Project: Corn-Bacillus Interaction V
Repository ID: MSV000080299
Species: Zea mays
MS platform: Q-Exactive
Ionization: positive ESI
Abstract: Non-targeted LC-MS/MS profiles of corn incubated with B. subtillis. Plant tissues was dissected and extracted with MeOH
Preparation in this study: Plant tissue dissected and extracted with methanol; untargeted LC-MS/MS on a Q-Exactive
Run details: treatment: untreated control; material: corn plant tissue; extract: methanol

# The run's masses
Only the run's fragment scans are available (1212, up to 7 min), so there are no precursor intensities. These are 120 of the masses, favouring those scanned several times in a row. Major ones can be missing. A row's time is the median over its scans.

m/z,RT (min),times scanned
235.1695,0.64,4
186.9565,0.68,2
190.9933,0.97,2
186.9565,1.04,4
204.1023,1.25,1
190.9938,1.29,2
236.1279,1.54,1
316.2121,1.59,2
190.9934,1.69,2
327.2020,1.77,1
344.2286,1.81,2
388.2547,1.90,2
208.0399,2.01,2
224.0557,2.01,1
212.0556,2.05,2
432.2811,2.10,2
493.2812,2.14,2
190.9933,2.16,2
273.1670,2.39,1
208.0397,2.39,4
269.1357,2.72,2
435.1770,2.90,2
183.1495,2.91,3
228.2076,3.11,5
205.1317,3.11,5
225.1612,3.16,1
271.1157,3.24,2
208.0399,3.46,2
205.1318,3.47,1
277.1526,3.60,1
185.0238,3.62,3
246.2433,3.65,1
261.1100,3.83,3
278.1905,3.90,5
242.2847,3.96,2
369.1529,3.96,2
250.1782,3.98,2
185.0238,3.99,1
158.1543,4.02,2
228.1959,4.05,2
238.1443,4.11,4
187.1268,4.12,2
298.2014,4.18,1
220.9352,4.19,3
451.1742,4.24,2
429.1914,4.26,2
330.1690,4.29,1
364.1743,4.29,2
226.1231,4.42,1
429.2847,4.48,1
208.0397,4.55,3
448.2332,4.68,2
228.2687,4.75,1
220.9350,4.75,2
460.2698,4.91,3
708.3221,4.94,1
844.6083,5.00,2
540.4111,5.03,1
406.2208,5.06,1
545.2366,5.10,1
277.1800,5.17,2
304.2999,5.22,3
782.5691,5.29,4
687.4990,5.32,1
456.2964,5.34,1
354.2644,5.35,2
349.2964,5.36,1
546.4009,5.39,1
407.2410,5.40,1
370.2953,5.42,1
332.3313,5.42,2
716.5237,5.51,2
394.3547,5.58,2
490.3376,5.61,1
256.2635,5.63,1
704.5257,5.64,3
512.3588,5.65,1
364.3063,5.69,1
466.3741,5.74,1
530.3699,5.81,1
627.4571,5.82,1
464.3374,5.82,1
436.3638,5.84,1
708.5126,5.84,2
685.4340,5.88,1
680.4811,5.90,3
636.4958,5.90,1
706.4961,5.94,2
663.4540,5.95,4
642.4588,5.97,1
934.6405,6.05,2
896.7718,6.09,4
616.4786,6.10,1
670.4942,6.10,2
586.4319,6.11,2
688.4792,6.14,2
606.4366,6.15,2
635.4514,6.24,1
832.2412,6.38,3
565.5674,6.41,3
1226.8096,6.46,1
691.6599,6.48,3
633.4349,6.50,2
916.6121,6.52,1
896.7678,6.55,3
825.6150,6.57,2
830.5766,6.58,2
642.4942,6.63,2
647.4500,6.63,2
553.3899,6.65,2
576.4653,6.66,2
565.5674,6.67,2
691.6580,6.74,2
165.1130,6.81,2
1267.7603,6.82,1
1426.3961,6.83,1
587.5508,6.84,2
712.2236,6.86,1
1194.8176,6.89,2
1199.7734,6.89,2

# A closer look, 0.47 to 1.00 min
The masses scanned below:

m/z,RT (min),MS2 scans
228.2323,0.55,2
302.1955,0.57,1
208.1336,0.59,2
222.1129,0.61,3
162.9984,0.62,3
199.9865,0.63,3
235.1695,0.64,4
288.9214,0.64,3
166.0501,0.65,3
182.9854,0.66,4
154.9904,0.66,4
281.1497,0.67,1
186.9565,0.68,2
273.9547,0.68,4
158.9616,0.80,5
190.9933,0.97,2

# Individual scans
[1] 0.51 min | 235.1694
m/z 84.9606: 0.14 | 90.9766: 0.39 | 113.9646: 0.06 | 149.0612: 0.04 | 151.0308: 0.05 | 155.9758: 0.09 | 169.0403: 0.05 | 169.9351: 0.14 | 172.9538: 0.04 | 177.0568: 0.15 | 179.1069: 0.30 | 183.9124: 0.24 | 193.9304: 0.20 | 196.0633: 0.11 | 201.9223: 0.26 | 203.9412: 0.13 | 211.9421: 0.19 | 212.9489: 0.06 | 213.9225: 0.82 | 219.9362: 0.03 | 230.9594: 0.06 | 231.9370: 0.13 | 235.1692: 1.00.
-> Best ion formula, uncertain: C15H23O2+. This scan alone may not settle the call. Much of the strong signal is not assigned to this ion.

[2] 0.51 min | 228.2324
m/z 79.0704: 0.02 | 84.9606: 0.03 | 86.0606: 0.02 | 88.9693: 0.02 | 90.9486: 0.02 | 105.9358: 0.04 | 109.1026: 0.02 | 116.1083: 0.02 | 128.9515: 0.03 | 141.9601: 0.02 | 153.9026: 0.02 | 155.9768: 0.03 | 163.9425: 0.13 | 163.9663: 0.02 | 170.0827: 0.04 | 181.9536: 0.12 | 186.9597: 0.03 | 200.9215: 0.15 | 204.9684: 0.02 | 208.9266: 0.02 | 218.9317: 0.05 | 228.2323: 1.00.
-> Likely inorganic or metal-containing ion.

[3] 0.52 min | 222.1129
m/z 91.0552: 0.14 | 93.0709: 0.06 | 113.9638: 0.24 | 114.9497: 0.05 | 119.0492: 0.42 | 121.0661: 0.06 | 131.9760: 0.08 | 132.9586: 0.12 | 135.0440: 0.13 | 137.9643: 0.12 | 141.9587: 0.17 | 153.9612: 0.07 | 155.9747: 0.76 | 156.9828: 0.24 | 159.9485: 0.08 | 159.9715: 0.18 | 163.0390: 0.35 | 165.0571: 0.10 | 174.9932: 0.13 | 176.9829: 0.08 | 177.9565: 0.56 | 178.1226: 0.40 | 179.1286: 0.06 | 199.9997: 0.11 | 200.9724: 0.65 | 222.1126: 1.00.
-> Ion formula C12H16NO3+; adduct and structure open. Much of the strong signal is not assigned to this ion.

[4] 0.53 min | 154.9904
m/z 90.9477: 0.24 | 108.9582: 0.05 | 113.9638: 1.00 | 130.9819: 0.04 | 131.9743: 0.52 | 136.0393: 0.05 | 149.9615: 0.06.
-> Likely inorganic or metal-containing ion.

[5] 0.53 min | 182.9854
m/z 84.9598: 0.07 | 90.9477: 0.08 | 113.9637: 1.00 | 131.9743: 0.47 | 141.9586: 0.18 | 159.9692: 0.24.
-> Likely inorganic or metal-containing ion.

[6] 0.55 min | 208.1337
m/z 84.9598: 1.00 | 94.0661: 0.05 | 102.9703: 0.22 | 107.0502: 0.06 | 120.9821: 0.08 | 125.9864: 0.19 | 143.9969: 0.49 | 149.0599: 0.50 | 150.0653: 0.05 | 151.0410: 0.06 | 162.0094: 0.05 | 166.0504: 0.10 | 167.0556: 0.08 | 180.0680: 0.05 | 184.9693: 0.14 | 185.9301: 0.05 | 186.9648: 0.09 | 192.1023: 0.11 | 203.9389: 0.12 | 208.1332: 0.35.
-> Best ion formula, uncertain: C12H18NO2+. Much of the strong signal is not assigned to this ion.

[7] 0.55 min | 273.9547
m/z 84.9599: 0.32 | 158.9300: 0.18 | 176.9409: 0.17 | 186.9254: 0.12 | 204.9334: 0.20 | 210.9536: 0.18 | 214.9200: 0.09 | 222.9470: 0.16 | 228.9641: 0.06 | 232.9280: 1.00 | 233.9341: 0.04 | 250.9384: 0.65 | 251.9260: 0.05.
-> Likely inorganic or metal-containing ion.

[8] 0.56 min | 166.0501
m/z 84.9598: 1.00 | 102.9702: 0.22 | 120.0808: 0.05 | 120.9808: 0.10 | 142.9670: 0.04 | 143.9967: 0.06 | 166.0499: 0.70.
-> Likely calcium adduct ion: CaC2H12N3O3+.

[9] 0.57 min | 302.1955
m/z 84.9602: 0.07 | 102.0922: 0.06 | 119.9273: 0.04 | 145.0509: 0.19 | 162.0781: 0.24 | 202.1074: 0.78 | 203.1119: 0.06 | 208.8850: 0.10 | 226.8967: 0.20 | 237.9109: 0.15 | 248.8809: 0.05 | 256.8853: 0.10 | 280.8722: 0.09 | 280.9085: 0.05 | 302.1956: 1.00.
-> Best ion formula, uncertain: C15H28NO5+. This scan alone may not settle the call.

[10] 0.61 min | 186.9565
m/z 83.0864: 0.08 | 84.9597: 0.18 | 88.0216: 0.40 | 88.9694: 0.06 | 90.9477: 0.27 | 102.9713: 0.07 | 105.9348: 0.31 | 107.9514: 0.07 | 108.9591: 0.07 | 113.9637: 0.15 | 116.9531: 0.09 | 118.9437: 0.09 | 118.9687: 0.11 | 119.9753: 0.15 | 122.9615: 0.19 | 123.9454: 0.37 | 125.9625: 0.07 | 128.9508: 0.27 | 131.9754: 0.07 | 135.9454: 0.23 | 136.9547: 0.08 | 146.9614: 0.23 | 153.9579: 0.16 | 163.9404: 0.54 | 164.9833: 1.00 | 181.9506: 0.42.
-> Likely inorganic or metal-containing ion.

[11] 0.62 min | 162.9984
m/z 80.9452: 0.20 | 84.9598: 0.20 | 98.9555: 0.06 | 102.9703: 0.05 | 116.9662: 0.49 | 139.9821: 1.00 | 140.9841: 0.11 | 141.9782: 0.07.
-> Likely inorganic or metal-containing ion.

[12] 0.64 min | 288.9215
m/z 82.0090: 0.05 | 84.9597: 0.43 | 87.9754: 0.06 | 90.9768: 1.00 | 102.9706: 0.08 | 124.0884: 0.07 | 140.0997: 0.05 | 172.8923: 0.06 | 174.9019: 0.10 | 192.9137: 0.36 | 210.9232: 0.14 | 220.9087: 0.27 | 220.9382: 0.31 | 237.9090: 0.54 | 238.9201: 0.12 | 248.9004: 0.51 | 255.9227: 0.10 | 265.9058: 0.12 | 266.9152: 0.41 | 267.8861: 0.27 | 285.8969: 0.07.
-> Likely inorganic or metal-containing ion.

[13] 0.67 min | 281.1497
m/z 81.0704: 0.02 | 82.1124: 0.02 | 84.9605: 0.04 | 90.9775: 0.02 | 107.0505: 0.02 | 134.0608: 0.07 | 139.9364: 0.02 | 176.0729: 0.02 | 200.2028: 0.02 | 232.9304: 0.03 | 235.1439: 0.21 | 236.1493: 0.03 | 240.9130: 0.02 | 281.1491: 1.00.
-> Likely formula C14H20N2O4 ([M+H]+, ion C14H21N2O4+). This scan alone may not settle the call.
Fragment ions: m/z 81.0704 C6H9+; m/z 134.0608 C8H8NO+; m/z 235.1439 C13H19N2O2+ (CH2O2 lost); m/z 281.1491 precursor

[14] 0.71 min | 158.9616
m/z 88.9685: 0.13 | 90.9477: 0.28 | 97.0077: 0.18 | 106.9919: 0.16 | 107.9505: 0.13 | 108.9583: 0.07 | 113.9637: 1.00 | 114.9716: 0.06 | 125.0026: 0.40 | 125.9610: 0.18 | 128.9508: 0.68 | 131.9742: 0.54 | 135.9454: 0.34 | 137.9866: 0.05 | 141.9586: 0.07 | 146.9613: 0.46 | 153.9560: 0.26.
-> Likely salt cluster ion.

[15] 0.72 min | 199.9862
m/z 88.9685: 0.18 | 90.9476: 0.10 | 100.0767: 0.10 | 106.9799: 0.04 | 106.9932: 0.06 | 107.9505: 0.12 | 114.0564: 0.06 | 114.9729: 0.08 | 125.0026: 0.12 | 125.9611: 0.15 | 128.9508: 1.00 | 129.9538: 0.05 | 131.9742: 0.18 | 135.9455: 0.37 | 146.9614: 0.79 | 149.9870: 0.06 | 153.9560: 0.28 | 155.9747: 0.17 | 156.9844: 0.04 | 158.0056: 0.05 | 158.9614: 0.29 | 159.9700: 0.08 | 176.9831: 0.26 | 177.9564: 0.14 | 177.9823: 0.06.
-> Likely inorganic or metal-containing ion.

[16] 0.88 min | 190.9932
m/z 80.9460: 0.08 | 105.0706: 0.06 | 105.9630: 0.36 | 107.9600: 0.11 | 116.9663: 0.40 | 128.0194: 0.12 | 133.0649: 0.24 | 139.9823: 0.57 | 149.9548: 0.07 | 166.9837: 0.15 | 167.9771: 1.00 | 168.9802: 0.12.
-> Likely inorganic or metal-containing ion.

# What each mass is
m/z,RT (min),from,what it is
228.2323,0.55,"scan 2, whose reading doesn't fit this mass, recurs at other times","unknown (perhaps background, or a peak's tail)"
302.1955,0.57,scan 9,tentatively C15H28NO5+
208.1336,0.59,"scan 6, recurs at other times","tentatively C12H18NO2+ (the spectrum may be mixed) (perhaps background, or a peak's tail)"
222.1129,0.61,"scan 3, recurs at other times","probably C12H16NO3+ (the spectrum may be mixed) (perhaps background, or a peak's tail)"
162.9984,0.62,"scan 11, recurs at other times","probably an inorganic or metal-containing ion (perhaps background, or a peak's tail)"
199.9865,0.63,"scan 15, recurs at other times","probably an inorganic or metal-containing ion (perhaps background, or a peak's tail)"
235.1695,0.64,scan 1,tentatively C15H23O2+ (the spectrum may be mixed)
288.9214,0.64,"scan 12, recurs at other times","probably an inorganic or metal-containing ion (perhaps background, or a peak's tail)"
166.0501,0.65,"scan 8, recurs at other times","probably a calcium adduct ion (perhaps background, or a peak's tail)"
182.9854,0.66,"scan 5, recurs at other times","probably an inorganic or metal-containing ion (perhaps background, or a peak's tail)"
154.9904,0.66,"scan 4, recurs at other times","probably an inorganic or metal-containing ion (perhaps background, or a peak's tail)"
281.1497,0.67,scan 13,probably C14H20N2O4 [M+H]+
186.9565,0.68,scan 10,probably an inorganic or metal-containing ion
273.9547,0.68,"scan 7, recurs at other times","probably an inorganic or metal-containing ion (perhaps background, or a peak's tail)"
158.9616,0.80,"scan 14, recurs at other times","probably a salt cluster ion (perhaps background, or a peak's tail)"
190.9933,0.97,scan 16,probably an inorganic or metal-containing ion